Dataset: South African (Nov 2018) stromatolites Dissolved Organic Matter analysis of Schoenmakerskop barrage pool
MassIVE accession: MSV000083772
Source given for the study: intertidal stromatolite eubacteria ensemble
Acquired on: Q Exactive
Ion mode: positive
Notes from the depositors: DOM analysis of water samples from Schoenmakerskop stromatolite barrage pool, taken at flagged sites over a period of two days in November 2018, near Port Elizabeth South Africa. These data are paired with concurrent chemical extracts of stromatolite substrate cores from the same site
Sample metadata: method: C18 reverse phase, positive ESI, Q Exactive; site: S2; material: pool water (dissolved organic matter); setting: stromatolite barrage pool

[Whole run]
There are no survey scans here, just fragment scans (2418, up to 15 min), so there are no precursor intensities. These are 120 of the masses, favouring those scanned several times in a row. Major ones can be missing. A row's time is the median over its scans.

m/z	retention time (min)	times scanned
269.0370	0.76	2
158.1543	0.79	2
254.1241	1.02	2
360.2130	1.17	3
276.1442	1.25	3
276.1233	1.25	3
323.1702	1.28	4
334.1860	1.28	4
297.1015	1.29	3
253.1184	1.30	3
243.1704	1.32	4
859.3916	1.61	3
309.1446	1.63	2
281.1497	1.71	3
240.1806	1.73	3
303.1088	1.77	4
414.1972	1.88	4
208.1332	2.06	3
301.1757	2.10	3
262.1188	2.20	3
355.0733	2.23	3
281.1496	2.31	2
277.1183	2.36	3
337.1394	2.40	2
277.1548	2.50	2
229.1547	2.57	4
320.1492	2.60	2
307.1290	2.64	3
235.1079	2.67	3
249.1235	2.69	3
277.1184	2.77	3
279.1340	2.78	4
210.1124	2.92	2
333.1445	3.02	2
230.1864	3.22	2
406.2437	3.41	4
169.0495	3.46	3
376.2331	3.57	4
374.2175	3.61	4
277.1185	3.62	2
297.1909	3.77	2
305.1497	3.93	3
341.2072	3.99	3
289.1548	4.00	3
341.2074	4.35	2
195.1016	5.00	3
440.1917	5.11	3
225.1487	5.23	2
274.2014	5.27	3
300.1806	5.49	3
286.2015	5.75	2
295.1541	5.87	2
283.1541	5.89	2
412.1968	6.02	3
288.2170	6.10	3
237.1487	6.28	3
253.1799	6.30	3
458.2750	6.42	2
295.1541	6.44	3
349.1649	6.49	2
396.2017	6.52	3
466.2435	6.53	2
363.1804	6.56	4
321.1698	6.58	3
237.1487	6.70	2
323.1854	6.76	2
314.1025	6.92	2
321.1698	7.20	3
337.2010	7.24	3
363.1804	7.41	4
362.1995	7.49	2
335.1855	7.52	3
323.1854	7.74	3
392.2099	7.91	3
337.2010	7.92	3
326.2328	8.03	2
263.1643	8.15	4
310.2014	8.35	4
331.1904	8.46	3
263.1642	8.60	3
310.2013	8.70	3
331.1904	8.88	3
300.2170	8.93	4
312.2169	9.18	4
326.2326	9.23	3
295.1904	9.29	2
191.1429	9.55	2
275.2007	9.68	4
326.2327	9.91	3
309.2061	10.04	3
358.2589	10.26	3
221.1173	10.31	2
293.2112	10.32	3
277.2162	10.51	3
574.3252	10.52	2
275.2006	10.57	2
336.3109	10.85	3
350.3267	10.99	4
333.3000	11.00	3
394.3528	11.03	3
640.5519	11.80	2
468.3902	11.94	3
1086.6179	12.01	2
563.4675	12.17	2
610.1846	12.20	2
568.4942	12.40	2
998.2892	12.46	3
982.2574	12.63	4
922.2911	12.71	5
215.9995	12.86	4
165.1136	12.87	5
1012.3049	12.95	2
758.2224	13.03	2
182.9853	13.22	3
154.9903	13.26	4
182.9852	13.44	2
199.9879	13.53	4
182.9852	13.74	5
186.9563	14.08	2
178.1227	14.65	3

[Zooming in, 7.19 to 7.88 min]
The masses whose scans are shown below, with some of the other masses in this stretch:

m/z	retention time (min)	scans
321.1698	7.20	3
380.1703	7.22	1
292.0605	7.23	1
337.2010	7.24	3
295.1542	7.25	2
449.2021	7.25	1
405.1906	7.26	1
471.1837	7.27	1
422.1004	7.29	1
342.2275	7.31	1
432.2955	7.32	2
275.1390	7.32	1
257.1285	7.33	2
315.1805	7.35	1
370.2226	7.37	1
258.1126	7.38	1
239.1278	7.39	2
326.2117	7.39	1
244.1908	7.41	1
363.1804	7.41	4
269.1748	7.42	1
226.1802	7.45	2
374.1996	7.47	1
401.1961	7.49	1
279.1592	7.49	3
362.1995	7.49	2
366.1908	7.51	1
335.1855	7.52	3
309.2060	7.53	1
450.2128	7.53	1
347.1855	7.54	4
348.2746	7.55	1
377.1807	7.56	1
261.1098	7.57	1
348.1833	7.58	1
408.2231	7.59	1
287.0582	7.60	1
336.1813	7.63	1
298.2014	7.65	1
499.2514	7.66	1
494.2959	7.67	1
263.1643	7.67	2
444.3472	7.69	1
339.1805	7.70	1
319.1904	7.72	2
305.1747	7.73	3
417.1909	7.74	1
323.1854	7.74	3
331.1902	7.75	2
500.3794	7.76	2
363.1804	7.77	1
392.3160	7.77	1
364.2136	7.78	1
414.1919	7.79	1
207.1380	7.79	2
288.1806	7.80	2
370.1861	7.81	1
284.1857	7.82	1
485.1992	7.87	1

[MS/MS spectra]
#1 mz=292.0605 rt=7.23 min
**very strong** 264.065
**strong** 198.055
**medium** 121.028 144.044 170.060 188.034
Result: Peaks explained: 264.065 C16H10NO3+, 188.034 C10H6NO3+, 144.044 C9H6NO+, 121.028 C7H5O2+. Ion formula C17H10NO4+; adduct and structure open. Estimated probability 0.98.

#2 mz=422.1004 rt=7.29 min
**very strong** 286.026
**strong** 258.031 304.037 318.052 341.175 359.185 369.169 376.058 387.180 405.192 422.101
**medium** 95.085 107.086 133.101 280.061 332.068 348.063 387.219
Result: Fragments: 376.058 C18H15ClNO6+, 318.052 C16H13ClNO4+, 304.037 C15H11ClNO4+, 286.026 C15H9ClNO3+. [M+H]+ of C20H20ClNO7; probably O-Des[2-aminoethyl]-O-carboxymethyl dehydroamlodipine, CCOC(=O)c1c(COCC(=O)O)nc(C)c(C(=O)OC)c1-c1ccccc1Cl or a near isomer. Estimated probability 0.83. Class: Benzene and substituted derivatives.
Candidates for C20H20ClNO7 [M+H]+, with the chance of each:
  O-Des[2-aminoethyl]-O-carboxymethyl dehydroamlodipine, CCOC(=O)c1c(COCC(=O)O)nc(C)c(C(=O)OC)c1-c1ccccc1Cl: 0.30
  CCOC(=O)c1c(COCC(=O)OC)nc(C)c(C(=O)O)c1-c1ccccc1Cl (in silico): 0.03
  other: 0.67

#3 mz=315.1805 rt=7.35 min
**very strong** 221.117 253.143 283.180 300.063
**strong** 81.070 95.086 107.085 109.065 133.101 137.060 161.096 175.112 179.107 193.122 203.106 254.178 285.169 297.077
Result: Peaks explained: 285.169 C15H25O5+, 253.143 C14H21O4+, 221.117 C13H17O3+, 203.106 C13H15O2+, 193.122 C12H17O2+, 179.107 C11H15O2+. Ion formula probably C16H27O6+. Estimated probability 0.62.
Candidates for C16H26O6 [M+H]+, with the chance of each:
  Perilloside A, C=C(C)C1CC=C(COC2OC(CO)C(O)C(O)C2O)CC1: 0.20
  C=C(COC1OC(CO)C(O)C(O)C1O)C1CC=C(C)CC1: 0.04
  COCOC(CC=CC(=O)OC)C1COC2(CCCCC2)O1: 0.03
  other: 0.73

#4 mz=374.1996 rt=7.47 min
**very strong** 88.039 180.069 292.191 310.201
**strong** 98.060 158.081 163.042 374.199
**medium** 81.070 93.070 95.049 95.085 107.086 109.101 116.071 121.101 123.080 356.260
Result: Assigned ions: 310.201 C17H28NO4+, 88.039 C3H6NO2+. Ion formula probably C18H32NO5S+. Estimated probability 0.87.

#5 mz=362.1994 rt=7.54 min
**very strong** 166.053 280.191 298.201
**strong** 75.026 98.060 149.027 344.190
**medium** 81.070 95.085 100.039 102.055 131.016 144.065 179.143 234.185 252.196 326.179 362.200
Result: Fragment formulas: 344.190 C17H30NO4S+, 298.201 C16H28NO4+, 280.191 C16H26NO3+, 166.053 C5H12NO3S+, 149.027 C5H9O3S+, 75.026 C3H7S+. Ion C17H32NO5S+; neutral C17H31NO5S, RDBE 3; structure open.

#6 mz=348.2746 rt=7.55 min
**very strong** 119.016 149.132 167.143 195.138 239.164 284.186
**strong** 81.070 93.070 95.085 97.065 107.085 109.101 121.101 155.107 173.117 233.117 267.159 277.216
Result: Fragments: 173.117 C9H17O3+, 167.143 C11H19O+, 149.132 C11H17+, 81.070 C6H9+. Ion formula probably C18H38NO5+. Estimated probability 0.87.

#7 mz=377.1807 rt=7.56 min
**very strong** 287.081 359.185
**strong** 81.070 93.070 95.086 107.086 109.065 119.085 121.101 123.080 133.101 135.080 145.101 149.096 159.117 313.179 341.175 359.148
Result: Ion formula probably C17H29O9+. This ion alone may not settle the call. Estimated probability 0.56.

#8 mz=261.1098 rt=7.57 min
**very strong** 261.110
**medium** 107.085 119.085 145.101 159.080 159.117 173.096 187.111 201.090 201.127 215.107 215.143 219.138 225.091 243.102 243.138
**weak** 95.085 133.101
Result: Ion formula probably C13H18NaO4+. Estimated probability 0.77.

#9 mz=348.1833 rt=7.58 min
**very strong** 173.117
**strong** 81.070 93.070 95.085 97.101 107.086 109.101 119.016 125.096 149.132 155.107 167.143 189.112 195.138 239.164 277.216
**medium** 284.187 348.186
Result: Candidate ion formulas, none certain: C16H30NO5S+, score 0.57. Under C16H30NO5S+: assigned ions: 173.117 C9H17O3+, 155.107 C9H15O2+, 149.132 C11H17+, 109.101 C8H13+.

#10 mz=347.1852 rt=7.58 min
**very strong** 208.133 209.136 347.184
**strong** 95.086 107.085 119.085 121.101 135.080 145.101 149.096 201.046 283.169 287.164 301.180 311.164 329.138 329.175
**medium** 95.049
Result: Fragments: 329.175 C20H25O4+, 311.164 C20H23O3+, 301.180 C19H25O3+, 283.169 C19H23O2+, 145.101 C11H13+, 107.085 C8H11+. Ion formula C20H27O5+; adduct and structure open. Estimated probability 1.00.

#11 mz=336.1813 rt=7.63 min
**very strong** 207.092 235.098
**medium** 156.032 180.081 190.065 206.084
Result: Fragments: 235.098 C14H11N4+, 207.092 C14H11N2+, 180.081 C13H10N+. Likely N-[[4-[2-(2H-tetrazol-5-yl)phenyl]phenyl]methyl]pentanamide, CCCCC(=O)NCc1ccc(-c2ccccc2-c2nn[nH]n2)cc1 (C19H21N5O, [M+H]+). Estimated probability 0.74. Class: Benzene and substituted derivatives.
Candidates for C19H21N5O [M+H]+, with the chance of each:
  N-[[4-[2-(2H-tetrazol-5-yl)phenyl]phenyl]methyl]pentanamide, CCCCC(=O)NCc1ccc(-c2ccccc2-c2nn[nH]n2)cc1: 0.74
  other: 0.26

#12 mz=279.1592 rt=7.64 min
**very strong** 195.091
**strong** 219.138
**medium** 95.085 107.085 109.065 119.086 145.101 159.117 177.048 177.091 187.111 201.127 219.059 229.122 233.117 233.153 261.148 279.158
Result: Peaks explained: 261.148 C16H21O3+, 233.153 C15H21O2+, 219.138 C14H19O2+, 177.091 C11H13O2+. Ion C16H23O4+, likely [M+H]+ of C16H22O4; structure open.

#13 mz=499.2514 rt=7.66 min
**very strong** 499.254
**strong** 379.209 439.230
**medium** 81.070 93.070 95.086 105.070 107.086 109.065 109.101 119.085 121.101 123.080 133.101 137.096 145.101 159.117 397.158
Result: Ion C23H40NaO10+, likely [M+Na]+ of C23H40O10; structure open. This ion alone may not settle the call. Estimated probability 0.87.

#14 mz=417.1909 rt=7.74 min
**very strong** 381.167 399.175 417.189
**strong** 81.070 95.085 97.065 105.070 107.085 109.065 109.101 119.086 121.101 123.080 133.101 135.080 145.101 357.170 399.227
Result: Ion formula C23H29O7+; adduct and structure open. This scan alone may not settle the call. Estimated probability 0.98.

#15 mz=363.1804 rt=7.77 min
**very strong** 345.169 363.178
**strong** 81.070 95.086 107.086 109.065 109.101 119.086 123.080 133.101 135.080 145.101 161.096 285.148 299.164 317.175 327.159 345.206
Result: Assigned ions: 345.169 C20H25O5+, 327.159 C20H23O4+, 107.086 C8H11+, 95.086 C7H11+. Ion C20H27O6+, likely [M+H]+ of C20H26O6; structure open. Estimated probability 0.72.

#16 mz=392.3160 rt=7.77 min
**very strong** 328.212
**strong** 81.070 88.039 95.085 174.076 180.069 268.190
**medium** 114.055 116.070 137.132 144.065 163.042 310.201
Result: Ion formula C24H42NO3+; adduct and structure open. This scan alone may not settle the call. Much of the strong signal is not assigned to this ion.

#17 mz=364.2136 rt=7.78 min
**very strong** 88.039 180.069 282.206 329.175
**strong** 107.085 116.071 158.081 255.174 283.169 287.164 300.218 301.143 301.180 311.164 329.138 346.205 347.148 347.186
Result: Precursor loses NH3 to 347.186. By mass alone: 158.081 C7H12NO3+, 116.071 C5H10NO2+, 107.085 C8H11+, 88.039 C3H6NO2+.

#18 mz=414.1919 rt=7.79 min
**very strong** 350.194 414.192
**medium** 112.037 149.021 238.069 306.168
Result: Ion C18H33NNaO6S+, likely [M+Na]+ of C18H33NO6S; structure open. This ion alone may not settle the call. Estimated probability 0.72.

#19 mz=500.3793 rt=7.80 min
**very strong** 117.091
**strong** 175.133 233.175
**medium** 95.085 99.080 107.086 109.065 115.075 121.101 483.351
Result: Peaks explained: 233.175 C12H25O4+, 175.133 C9H19O3+, 117.091 C6H13O2+. Likely PPG (8), CC(O)COC(C)COC(C)COC(C)COC(C)COC(C)COC(C)COC(C)CO (C24H50O9, [M+NH4]+). Estimated probability 0.74. Class: Organooxygen compounds.
Candidates for C24H50O9 [M+NH4]+, with the chance of each:
  PPG (8), CC(O)COC(C)COC(C)COC(C)COC(C)COC(C)COC(C)COC(C)CO: 0.74
  OCCCOCCCOCCCOCCCOCCCOCCCOCCCOCCCO: 0.05
  CC(O)COC(C)COC(C)COC(C)COCC(C)OCC(C)OCC(C)OCC(C)O: 0.04
  other: 0.17

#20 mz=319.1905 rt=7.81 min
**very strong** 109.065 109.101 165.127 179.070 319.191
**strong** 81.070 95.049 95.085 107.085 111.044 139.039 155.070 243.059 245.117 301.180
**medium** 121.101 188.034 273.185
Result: Fragment formulas: 165.127 C11H17O+, 109.101 C8H13+, 109.065 C7H9O+. Ion formula C19H27O4+; adduct and structure open. Estimated probability 0.99.

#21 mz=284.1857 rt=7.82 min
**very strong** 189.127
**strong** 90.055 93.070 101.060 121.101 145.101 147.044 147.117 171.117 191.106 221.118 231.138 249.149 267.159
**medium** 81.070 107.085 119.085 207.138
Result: Fragments: 267.159 C15H23O4+, 249.149 C15H21O3+, 189.127 C13H17O+, 147.044 C9H7O2+. Ion formula C15H26NO4+; adduct and structure open. Estimated probability 1.00.

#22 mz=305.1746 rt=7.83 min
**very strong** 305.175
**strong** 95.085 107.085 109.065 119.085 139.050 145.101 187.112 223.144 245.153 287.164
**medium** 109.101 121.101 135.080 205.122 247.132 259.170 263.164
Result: Peaks explained: 287.164 C18H23O3+, 245.153 C16H21O2+, 187.112 C13H15O+, 109.065 C7H9O+, 107.085 C8H11+, 95.085 C7H11+. Ion formula C18H25O4+; adduct and structure open. Estimated probability 0.99.

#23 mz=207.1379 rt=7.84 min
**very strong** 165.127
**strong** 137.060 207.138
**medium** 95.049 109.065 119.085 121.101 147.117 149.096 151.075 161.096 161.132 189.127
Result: Assigned product ions: 165.127 C11H17O+, 147.117 C11H15+, 137.060 C8H9O2+, 95.049 C6H7O+. Ion formula C13H19O2+; adduct and structure open. Estimated probability 1.00.

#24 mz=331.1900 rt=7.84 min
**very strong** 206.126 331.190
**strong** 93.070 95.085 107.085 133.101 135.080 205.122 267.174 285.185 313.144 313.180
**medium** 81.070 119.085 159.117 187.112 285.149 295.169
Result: Fragments: 313.180 C20H25O3+, 285.185 C19H25O2+, 205.122 C13H17O2+, 135.080 C9H11O+. Ion formula C20H27O4+; adduct and structure open. Estimated probability 1.00.

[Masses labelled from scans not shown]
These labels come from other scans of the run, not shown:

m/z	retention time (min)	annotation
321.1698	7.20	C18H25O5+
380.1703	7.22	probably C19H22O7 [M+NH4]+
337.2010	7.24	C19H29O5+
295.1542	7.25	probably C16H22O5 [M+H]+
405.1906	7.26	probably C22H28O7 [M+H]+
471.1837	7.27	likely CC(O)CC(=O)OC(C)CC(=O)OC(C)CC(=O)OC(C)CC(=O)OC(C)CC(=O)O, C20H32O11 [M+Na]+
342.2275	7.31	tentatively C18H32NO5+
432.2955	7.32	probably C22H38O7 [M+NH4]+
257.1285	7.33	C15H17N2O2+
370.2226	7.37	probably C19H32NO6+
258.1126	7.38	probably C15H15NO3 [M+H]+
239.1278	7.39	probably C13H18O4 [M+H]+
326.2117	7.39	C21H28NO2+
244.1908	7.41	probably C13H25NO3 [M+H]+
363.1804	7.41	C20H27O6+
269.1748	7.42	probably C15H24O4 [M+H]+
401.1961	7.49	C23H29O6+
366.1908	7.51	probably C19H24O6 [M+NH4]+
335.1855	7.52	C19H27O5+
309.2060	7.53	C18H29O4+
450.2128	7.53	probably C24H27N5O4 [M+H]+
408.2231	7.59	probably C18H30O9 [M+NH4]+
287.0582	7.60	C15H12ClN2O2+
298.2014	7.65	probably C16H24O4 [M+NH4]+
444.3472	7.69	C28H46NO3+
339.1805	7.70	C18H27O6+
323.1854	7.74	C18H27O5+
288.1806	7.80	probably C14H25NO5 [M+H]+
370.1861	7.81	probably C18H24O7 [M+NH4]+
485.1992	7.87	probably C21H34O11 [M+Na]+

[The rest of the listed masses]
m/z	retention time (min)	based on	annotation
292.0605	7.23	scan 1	C17H10NO4+
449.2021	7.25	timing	probably [M+H]+ of the molecule that gives 471.1837 (C20H32O11)
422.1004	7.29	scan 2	likely O-Des[2-aminoethyl]-O-carboxymethyl dehydroamlodipine or an isomer, C20H20ClNO7 [M+H]+
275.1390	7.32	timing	probably [M+NH4]+ of the molecule that gives 258.1126 (C15H15NO3)
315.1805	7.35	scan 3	tentatively C16H27O6+
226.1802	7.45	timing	probably [M+H-H2O]+ of the molecule that gives 244.1908 (C13H25NO3)
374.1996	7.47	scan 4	tentatively C18H32NO5S+
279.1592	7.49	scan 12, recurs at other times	probably C16H22O4 [M+H]+ (perhaps background, or a peak's tail)
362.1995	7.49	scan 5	C17H32NO5S+
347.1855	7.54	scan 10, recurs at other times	C20H27O5+ (perhaps background, or a peak's tail)
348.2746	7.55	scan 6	tentatively C18H38NO5+
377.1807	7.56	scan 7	tentatively C17H29O9+
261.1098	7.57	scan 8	tentatively C13H18NaO4+
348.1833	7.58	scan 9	unlabelled
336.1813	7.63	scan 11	likely N-[[4-[2-(2H-tetrazol-5-yl)phenyl]phenyl]methyl]pentanamide, C19H21N5O [M+H]+
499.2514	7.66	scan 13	probably C23H40O10 [M+Na]+
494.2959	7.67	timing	probably [M+NH4]+ of the molecule that gives 499.2514 (C23H40O10)
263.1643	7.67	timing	probably [M+H-H2O]+ of the molecule that gives 298.2014 (C16H24O4)
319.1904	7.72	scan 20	C19H27O4+
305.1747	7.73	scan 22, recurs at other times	C18H25O4+ (perhaps background, or a peak's tail)
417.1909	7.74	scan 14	probably C23H29O7+
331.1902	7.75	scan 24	C20H27O4+
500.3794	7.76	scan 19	likely PPG (8), C24H50O9 [M+NH4]+, usually a lab contaminant
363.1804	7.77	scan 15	probably C20H26O6 [M+H]+
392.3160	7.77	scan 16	probably C24H42NO3+ (the spectrum may be mixed)
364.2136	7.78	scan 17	unlabelled
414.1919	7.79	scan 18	probably C18H33NO6S [M+Na]+
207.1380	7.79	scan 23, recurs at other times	C13H19O2+ (perhaps background, or a peak's tail)
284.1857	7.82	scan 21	C15H26NO4+

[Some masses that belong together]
- At 7.27 min, 2 masses probably come from one molecule, likely CC(O)CC(=O)OC(C)CC(=O)OC(C)CC(=O)OC(C)CC(=O)OC(C)CC(=O)O (C20H32O11): 471.1837 [M+Na]+ and 449.2021 [M+H]+.
- At 7.38 min, 2 masses probably come from one molecule, C15H15NO3: 258.1126 [M+H]+ and 275.1390 [M+NH4]+.
- At 7.41 min, 2 masses probably come from one molecule, C13H25NO3: 244.1908 [M+H]+ and 226.1802 [M+H-H2O]+.
- At 7.65 min, 2 masses probably come from one molecule, C16H24O4: 298.2014 [M+NH4]+ and 263.1643 [M+H-H2O]+.
- At 7.66 min, 2 masses probably come from one molecule, C23H40O10: 499.2514 [M+Na]+ and 494.2959 [M+NH4]+.